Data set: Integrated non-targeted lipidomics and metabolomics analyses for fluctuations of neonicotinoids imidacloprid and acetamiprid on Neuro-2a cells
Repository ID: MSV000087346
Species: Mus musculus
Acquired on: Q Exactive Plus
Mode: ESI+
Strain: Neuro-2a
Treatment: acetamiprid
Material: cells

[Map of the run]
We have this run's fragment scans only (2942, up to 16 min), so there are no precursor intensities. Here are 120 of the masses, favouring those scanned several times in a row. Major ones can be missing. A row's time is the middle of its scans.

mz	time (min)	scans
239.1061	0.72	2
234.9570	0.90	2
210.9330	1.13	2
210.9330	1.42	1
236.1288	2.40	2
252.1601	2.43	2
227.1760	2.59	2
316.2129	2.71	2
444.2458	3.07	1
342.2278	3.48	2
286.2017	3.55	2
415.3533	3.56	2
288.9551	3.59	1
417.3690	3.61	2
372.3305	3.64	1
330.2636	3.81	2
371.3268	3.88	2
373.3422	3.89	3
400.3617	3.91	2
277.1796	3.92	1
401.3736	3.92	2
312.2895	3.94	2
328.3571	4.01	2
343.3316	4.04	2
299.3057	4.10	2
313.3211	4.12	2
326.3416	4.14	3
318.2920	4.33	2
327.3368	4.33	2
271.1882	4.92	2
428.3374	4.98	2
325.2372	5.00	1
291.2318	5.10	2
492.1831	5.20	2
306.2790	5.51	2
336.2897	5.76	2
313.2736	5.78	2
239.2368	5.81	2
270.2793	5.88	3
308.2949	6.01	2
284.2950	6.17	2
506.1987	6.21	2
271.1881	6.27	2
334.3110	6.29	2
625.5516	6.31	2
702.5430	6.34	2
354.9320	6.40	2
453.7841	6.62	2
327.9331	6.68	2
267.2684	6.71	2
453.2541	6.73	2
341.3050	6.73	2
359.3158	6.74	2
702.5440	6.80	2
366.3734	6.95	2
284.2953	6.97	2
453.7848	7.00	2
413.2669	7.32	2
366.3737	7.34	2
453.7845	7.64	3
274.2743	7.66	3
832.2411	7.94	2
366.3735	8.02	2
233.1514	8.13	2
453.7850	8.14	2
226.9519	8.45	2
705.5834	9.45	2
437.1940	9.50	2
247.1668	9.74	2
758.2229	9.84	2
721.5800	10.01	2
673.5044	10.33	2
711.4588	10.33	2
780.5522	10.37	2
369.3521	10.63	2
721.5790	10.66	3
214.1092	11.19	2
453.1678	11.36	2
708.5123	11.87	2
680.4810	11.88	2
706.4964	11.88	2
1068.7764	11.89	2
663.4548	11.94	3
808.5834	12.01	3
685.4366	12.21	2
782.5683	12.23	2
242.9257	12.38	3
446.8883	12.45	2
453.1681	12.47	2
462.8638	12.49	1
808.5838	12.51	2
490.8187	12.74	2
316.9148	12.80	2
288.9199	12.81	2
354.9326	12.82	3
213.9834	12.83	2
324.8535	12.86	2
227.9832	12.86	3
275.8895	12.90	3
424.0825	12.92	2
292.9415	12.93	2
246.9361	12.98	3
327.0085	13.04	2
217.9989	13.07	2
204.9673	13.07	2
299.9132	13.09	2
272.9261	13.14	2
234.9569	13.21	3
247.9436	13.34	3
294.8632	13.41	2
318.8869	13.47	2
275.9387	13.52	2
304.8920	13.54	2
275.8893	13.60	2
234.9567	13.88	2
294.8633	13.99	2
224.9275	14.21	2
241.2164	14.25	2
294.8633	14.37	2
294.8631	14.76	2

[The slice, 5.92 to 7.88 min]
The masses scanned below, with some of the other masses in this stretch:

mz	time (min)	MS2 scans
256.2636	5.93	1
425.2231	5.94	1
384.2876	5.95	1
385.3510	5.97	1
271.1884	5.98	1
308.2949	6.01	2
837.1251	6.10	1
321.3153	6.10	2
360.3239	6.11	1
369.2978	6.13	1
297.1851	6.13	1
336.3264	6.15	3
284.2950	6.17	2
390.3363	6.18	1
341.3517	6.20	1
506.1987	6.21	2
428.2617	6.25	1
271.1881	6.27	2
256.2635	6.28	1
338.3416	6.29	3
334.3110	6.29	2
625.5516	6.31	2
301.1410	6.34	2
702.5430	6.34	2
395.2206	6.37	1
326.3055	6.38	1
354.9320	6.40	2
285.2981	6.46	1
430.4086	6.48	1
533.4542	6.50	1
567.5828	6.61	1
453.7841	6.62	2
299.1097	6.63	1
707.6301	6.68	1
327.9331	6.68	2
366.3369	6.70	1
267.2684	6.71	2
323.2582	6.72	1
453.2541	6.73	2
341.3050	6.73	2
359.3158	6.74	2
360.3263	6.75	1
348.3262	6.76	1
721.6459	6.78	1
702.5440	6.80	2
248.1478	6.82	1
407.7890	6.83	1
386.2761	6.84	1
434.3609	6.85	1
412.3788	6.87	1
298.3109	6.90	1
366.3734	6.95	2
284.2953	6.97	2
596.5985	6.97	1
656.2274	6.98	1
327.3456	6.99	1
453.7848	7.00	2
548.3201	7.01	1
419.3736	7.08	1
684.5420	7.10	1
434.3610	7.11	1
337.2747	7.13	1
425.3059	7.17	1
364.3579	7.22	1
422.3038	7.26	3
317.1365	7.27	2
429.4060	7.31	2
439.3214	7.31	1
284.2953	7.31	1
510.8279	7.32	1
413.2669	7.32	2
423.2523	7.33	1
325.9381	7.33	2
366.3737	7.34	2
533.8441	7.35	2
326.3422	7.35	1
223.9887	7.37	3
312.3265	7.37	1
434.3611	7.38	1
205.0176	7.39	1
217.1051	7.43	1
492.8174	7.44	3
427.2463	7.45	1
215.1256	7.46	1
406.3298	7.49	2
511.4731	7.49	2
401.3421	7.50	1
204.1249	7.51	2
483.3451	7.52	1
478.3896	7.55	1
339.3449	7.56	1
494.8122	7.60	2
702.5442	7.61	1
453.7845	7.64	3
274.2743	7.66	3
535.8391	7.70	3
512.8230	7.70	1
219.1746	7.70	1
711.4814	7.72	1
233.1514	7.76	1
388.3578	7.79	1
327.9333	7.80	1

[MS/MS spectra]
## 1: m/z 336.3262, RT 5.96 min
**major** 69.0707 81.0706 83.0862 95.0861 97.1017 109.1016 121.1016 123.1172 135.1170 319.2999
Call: Likely formula C22H41NO ([M+H]+, ion C22H42NO+). Confidence 0.92.
Assigned peaks:
69.0707 = C5H9+
81.0706 = C6H9+
83.0862 = C6H11+
95.0861 = C7H11+
97.1017 = C7H13+
109.1016 = C8H13+
121.1016 = C9H13+
123.1172 = C9H15+
135.1170 = C10H15+
319.2999 = C22H39O+ (loss of NH3)

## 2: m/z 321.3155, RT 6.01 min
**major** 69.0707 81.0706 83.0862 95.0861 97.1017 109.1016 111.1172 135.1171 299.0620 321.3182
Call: The ion is C22H41O+. Confidence 0.99.
Assigned peaks:
69.0707 = C5H9+
81.0706 = C6H9+
83.0862 = C6H11+
95.0861 = C7H11+
97.1017 = C7H13+
109.1016 = C8H13+
111.1172 = C8H15+
135.1171 = C10H15+
321.3182 = C22H41O+ precursor

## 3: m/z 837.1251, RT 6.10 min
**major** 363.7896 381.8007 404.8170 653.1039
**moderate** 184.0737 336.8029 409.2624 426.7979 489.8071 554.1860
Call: Formula: undetermined. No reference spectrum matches.

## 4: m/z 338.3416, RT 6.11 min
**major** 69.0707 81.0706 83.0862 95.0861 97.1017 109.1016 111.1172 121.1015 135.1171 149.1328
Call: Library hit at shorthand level: FA 22:1 amide | C22H43NO | [M+H]+.
Assigned peaks:
69.0707 = C5H9+
81.0706 = C6H9+
83.0862 = C6H11+
95.0861 = C7H11+
97.1017 = C7H13+
109.1016 = C8H13+
111.1172 = C8H15+
121.1015 = C9H13+
135.1171 = C10H15+
149.1328 = C11H17+

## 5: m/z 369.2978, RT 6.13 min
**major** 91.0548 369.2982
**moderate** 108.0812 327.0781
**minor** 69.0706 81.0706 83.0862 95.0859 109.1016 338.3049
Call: Small ions: 109.1016 C8H13+, 108.0812 C7H10N+, 95.0859 C7H11+, 91.0548 C7H7+, 83.0862 C6H11+, 69.0706 C5H9+. Commonly read as 91.0548 (benzyl or tropylium), though other structures fit. Formula: undetermined. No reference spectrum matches.

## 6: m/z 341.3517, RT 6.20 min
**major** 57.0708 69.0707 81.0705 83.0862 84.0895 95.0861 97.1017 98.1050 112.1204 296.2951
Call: Precursor loses C2H7N to 296.2951. Small ions: 97.1017 C7H13+, 95.0861 C7H11+, 83.0862 C6H11+, 81.0705 C6H9+, 69.0707 C5H9+, 57.0708 C4H9+. Ranked ion formulas (unconfirmed): C21H45N2O+, score 0.18. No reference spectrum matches.

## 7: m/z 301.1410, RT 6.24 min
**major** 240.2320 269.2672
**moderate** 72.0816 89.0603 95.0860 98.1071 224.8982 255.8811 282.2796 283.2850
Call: Small ions: 95.0860 C7H11+, 89.0603 C4H9O2+, 72.0816 C4H10N+. Commonly read as 89.0603 (polyethylene glycol unit), though other structures fit. Formula: undetermined. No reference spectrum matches.

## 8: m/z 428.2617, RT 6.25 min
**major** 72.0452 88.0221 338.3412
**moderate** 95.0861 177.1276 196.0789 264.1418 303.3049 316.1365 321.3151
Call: Likely formula C26H37NO2S ([M+H]+, ion C26H38NO2S+). Confidence 0.78. Likely class: Benzene and substituted derivatives.
Assigned peaks:
72.0452 = C3H6NO+
88.0221 = C3H6NS+
95.0861 = C7H11+
177.1276 = C12H17O+
196.0789 = C10H14NOS+
264.1418 = C15H22NOS+
316.1365 = C18H22NO2S+
Ranked candidates for C26H37NO2S [M+H]+:
Cc1cc(Cc2cc(C)cc(C(C)(C)C)c2OC(=S)N(C)C)c(O)c(C(C)(C)C)c1 (in silico) 19%
something else 81%

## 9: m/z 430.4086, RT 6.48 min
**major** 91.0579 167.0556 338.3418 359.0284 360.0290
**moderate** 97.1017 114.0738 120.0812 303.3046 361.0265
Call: Small ions: 120.0812 C8H10N+, 97.1017 C7H13+. Commonly read as 120.0812 (phenylalanine immonium), though other structures fit. Formula: undetermined. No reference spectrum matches.

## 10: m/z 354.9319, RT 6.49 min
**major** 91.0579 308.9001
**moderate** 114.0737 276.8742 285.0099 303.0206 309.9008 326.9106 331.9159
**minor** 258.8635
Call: Likely inorganic or metal-containing ion. Confidence 0.80.

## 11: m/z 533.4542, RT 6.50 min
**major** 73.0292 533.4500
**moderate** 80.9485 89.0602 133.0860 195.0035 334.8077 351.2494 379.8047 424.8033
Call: Small ions: 89.0602 C4H9O2+, 73.0292 C3H5O2+. Commonly read as 89.0602 (polyethylene glycol unit), though other structures fit. Formula: undetermined. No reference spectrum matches.

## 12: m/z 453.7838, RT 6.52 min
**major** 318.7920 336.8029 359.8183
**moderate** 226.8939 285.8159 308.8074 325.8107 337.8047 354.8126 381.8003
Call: Likely inorganic or metal-containing ion. Confidence 0.80.

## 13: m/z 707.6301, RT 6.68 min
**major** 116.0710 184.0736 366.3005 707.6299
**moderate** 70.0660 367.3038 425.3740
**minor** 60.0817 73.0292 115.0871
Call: Small ions: 116.0710 C5H10NO2+, 115.0871 C5H11N2O+, 73.0292 C3H5O2+, 70.0660 C4H8N+, 60.0817 C3H10N+. Formula: undetermined. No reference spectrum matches.

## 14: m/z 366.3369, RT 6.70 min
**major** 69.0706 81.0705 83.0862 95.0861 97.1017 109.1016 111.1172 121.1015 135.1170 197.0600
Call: The ion is C23H44NO2+. Confidence 0.94.
Assigned peaks:
69.0706 = C5H9+
81.0705 = C6H9+
83.0862 = C6H11+
95.0861 = C7H11+
97.1017 = C7H13+
109.1016 = C8H13+
111.1172 = C8H15+
121.1015 = C9H13+
135.1170 = C10H15+

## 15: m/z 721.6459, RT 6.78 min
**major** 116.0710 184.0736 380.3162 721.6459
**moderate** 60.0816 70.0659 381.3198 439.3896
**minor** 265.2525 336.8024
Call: Small ions: 116.0710 C5H10NO2+, 70.0659 C4H8N+, 60.0816 C3H10N+. Formula: undetermined. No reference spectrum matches.

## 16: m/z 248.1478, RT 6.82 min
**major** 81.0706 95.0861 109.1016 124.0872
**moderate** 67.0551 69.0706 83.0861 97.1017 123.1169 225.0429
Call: Small ions: 124.0872 C6H10N3+, 123.1169 C9H15+, 109.1016 C8H13+, 97.1017 C7H13+, 95.0861 C7H11+, 83.0861 C6H11+, 81.0706 C6H9+, 69.0706 C5H9+, 67.0551 C5H7+. Formula: undetermined. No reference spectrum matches.

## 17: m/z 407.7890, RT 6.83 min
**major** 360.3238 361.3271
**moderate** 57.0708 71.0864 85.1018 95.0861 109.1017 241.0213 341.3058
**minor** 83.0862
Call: Small ions: 109.1017 C8H13+, 95.0861 C7H11+, 85.1018 C6H13+, 83.0862 C6H11+, 71.0864 C5H11+, 57.0708 C4H9+. Formula: undetermined. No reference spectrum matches.

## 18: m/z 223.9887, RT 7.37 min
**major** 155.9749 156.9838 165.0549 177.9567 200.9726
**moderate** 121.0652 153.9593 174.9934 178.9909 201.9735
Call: Likely inorganic or metal-containing ion. This scan alone may not settle the call. Confidence 0.78.

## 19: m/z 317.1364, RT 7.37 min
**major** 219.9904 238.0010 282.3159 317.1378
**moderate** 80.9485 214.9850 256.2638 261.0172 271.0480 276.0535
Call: Formula: undetermined. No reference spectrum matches.

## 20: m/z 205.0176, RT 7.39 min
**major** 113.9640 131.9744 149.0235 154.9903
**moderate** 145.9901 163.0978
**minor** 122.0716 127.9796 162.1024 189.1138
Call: Likely iron adduct ion: FeC7H9N4+. Confidence 0.77.

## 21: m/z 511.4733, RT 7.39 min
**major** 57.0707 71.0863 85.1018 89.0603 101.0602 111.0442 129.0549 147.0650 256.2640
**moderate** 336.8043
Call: The ion is C32H63O4+. This scan alone may not settle the call. Confidence 0.94.
Assigned peaks:
57.0707 = C4H9+
71.0863 = C5H11+
85.1018 = C6H13+
101.0602 = C5H9O2+
111.0442 = C6H7O2+
129.0549 = C6H9O3+
147.0650 = C6H11O4+

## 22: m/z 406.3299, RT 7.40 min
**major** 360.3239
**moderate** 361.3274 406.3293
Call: Likely formula C23H45NO3 ([M+Na]+, ion C23H45NNaO3+). Confidence 0.71.
Assigned peaks:
360.3239 = C22H43NNaO+ (loss of CH2O2)
406.3293 = C23H45NNaO3+ precursor
Ranked candidates for C23H45NO3 [M+Na]+:
Serinolamide A, CCCCCCCCCCCCCC=CCCC(=O)N(C)C(CO)COC 26%
11-(dodecanoylamino)undecanoic acid, CCCCCCCCCCCC(=O)NCCCCCCCCCCC(=O)O 3%
something else 71%

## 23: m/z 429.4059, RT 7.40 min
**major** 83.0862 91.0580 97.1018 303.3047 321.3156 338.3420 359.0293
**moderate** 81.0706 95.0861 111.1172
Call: Best ion formula, uncertain: C25H53N2O3+. Confidence 0.78.
Assigned peaks:
81.0706 = C6H9+
83.0862 = C6H11+
95.0861 = C7H11+
97.1018 = C7H13+
111.1172 = C8H15+
303.3047 = C22H39+
321.3156 = C22H41O+
338.3420 = C22H44NO+ (loss of C3H9NO2)

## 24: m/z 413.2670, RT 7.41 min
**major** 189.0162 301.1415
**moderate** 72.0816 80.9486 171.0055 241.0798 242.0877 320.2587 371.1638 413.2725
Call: Likely formula C24H38O4 ([M+Na]+, ion C24H38NaO4+). Confidence 0.78. Likely class: Benzene and substituted derivatives.
Assigned peaks:
189.0162 = C8H6NaO4+
301.1415 = C16H22NaO4+
413.2725 = C24H38NaO4+ precursor
Ranked candidates for C24H38O4 [M+Na]+:
Dioctyl Phthalate, CCCCCCCCOC(=O)c1ccccc1C(=O)OCCCCCCCC 26%
Diisooctyl phthalate, CC(C)CCCCCOC(=O)c1ccccc1C(=O)OCCCCCC(C)C 16%
CCCCCCC(C)OC(=O)c1ccccc1C(=O)OC(C)CCCCCC 6%
bis(2-methylheptyl) benzene-1,2-dicarboxylate, CCCCCC(C)COC(=O)c1ccccc1C(=O)OCC(C)CCCCC 3%
something else 49%

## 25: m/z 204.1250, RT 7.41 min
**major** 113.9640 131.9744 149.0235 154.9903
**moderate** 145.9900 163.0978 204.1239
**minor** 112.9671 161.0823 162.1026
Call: Best ion formula, uncertain: C10H14N5+. The call may need more than this one scan. Some main peaks are unassigned, so the spectrum may be mixed.

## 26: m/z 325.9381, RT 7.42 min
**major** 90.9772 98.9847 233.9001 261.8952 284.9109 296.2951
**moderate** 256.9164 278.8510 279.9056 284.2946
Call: Likely inorganic or metal-containing ion. Confidence 0.80.

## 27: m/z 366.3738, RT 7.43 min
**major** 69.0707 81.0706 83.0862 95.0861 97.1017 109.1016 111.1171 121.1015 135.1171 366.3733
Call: Likely formula C24H47NO ([M+H]+, ion C24H48NO+). Confidence 0.93. Likely class: Fatty Acyls.
Assigned peaks:
69.0707 = C5H9+
81.0706 = C6H9+
83.0862 = C6H11+
95.0861 = C7H11+
97.1017 = C7H13+
109.1016 = C8H13+
111.1171 = C8H15+
121.1015 = C9H13+
135.1171 = C10H15+
366.3733 = C24H48NO+ precursor

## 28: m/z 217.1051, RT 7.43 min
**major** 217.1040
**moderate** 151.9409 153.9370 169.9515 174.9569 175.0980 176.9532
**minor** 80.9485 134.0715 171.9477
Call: Small ions: 134.0715 C7H8N3+. Formula: undetermined. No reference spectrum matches.

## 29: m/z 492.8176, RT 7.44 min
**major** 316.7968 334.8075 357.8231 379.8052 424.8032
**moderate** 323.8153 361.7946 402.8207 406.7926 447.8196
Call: Likely inorganic or metal-containing ion. Confidence 0.80.

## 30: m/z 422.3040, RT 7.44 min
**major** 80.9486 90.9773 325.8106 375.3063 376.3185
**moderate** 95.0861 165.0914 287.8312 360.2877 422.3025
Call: Best ion formula, uncertain: C23H45KNO3+. Another ion of the same compound would help confirm this. Some main peaks are unassigned, so the spectrum may be mixed.

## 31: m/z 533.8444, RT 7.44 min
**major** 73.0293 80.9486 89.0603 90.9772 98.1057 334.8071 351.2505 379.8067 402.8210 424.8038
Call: Likely inorganic or metal-containing ion. Confidence 0.80.

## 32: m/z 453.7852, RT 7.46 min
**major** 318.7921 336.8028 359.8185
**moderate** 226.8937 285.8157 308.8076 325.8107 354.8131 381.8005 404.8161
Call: Likely inorganic or metal-containing ion. Confidence 0.80.

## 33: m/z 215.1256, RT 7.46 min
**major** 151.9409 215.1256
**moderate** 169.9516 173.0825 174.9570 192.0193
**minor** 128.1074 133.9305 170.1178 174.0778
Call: Formula: undetermined. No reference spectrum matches.

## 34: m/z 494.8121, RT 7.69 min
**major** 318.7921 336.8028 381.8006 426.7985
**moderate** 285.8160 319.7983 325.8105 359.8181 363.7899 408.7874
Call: Likely inorganic or metal-containing ion. Confidence 0.80.

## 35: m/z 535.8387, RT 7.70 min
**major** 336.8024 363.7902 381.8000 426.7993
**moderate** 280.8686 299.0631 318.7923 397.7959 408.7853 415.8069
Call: Likely inorganic or metal-containing ion. Confidence 0.80.

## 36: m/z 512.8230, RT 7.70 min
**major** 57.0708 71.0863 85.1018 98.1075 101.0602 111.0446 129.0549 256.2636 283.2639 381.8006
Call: Small ions: 129.0549 C6H9O3+, 111.0446 C6H7O2+, 101.0602 C5H9O2+, 85.1018 C6H13+, 71.0863 C5H11+, 57.0708 C4H9+. Formula: undetermined. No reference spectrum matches.

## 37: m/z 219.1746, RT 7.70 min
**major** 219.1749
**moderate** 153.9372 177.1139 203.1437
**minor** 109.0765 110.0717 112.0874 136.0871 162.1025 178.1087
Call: Best ion formula, uncertain: C15H23O+.

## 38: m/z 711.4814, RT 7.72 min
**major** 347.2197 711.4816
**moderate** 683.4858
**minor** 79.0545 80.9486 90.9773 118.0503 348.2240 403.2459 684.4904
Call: Best ion formula, uncertain: C41H68NaO8+. Confidence 0.66.
Assigned peaks:
79.0545 = C6H7+
347.2197 = C19H32NaO4+
403.2459 = C22H36NaO5+
683.4858 = C40H68NaO7+ (loss of CO)
711.4816 = C41H68NaO8+ precursor

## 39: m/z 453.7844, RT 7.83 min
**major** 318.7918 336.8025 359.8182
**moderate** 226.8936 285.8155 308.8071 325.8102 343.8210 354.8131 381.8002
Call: Likely inorganic or metal-containing ion. Confidence 0.80.

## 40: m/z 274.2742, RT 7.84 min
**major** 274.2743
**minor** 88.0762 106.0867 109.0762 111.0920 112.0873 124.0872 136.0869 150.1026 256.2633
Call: The ion is C16H36NO2+.

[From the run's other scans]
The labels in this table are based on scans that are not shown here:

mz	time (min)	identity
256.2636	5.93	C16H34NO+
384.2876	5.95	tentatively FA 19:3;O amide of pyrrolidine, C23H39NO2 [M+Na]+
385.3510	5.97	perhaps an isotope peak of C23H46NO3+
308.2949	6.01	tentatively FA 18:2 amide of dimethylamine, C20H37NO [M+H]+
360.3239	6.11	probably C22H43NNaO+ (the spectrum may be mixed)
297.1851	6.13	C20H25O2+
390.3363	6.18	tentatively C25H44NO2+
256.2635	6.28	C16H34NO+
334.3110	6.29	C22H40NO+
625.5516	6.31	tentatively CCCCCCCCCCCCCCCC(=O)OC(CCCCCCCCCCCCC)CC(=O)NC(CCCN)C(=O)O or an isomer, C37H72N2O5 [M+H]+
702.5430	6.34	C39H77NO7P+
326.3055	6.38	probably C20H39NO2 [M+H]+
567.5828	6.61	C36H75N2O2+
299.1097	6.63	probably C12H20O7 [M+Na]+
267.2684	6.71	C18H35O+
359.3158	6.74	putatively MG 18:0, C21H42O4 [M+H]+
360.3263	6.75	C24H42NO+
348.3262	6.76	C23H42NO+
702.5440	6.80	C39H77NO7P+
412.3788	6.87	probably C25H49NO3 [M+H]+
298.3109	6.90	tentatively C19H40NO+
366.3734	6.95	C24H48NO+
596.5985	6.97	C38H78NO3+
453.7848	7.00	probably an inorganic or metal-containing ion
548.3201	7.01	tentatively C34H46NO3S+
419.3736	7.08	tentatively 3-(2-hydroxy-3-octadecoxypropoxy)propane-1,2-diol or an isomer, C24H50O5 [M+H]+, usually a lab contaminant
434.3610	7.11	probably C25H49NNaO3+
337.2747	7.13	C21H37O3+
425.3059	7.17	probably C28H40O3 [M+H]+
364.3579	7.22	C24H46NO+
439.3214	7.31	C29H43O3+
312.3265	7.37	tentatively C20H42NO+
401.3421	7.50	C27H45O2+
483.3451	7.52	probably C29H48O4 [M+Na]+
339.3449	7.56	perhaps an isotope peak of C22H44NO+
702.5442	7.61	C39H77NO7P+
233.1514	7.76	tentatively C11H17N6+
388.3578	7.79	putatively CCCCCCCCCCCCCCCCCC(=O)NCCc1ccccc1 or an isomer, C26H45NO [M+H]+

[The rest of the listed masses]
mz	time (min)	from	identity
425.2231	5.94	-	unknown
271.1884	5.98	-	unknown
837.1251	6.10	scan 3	unknown
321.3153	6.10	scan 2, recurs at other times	C22H41O+ (perhaps background, or a peak's tail)
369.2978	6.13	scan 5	unknown
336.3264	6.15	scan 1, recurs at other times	probably C22H41NO [M+H]+ (perhaps background, or a peak's tail)
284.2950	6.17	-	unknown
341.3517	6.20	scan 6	unknown
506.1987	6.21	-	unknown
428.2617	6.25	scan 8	probably C26H37NO2S [M+H]+
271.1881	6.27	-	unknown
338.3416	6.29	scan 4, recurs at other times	putatively FA 22:1 amide, C22H43NO [M+H]+, usually a lab contaminant (perhaps background, or a peak's tail)
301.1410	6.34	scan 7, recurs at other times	unknown (perhaps background, or a peak's tail)
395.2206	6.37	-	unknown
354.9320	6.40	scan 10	probably an inorganic or metal-containing ion
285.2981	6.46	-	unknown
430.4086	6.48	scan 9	unknown
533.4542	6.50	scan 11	unknown
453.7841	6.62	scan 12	probably an inorganic or metal-containing ion
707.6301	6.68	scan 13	unknown
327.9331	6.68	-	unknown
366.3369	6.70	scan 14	C23H44NO2+
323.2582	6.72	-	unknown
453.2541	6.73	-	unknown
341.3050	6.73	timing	probably [M+H-H2O]+ of the molecule that gives 359.3158 (putatively MG 18:0)
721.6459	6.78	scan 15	unknown
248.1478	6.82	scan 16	unknown
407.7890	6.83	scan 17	unknown
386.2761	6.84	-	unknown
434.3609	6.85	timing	probably [M+Na]+ of the molecule that gives 412.3788 (C25H49NO3)
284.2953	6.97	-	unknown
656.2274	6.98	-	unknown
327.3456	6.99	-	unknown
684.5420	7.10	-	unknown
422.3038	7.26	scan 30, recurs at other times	tentatively C23H45KNO3+ (the spectrum may be mixed) (perhaps background, or a peak's tail)
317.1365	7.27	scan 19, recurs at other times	unknown (perhaps background, or a peak's tail)
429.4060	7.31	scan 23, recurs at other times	tentatively C25H53N2O3+ (perhaps background, or a peak's tail)
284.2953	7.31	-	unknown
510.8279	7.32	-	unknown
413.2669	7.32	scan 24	probably C24H38O4 [M+Na]+
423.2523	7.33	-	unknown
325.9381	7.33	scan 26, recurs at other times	probably an inorganic or metal-containing ion (perhaps background, or a peak's tail)
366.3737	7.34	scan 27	probably C24H47NO [M+H]+
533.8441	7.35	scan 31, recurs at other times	probably an inorganic or metal-containing ion (perhaps background, or a peak's tail)
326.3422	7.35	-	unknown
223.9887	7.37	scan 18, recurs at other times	probably an inorganic or metal-containing ion (perhaps background, or a peak's tail)
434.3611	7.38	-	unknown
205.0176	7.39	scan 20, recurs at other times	probably an iron adduct ion (perhaps background, or a peak's tail)
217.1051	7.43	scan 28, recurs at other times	unknown (perhaps background, or a peak's tail)
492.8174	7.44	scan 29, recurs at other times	probably an inorganic or metal-containing ion (perhaps background, or a peak's tail)
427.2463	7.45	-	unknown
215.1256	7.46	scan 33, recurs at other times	unknown (perhaps background, or a peak's tail)
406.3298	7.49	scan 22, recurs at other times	probably C23H45NO3 [M+Na]+ (perhaps background, or a peak's tail)
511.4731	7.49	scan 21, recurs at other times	probably C32H63O4+ (perhaps background, or a peak's tail)
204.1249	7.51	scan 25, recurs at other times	tentatively C10H14N5+ (the spectrum may be mixed) (perhaps background, or a peak's tail)
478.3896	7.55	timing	probably [M+NH4]+ of the molecule that gives 483.3451 (C29H48O4)
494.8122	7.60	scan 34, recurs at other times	probably an inorganic or metal-containing ion (perhaps background, or a peak's tail)
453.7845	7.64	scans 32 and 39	probably an inorganic or metal-containing ion
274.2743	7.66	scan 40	probably C16H36NO2+
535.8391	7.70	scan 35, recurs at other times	probably an inorganic or metal-containing ion (perhaps background, or a peak's tail)
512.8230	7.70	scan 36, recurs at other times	unknown (perhaps background, or a peak's tail)
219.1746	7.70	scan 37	tentatively C15H23O+
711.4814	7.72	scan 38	tentatively C41H68NaO8+
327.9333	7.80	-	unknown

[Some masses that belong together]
- At 6.74 min, 2 masses probably come from one molecule, putatively MG 18:0 (C21H42O4): 359.3158 [M+H]+ and 341.3050 [M+H-H2O]+.
- At 6.87 min, 2 masses probably come from one molecule, C25H49NO3: 412.3788 [M+H]+ and 434.3609 [M+Na]+.
- At 7.52 min, 2 masses probably come from one molecule, C29H48O4: 483.3451 [M+Na]+ and 478.3896 [M+NH4]+.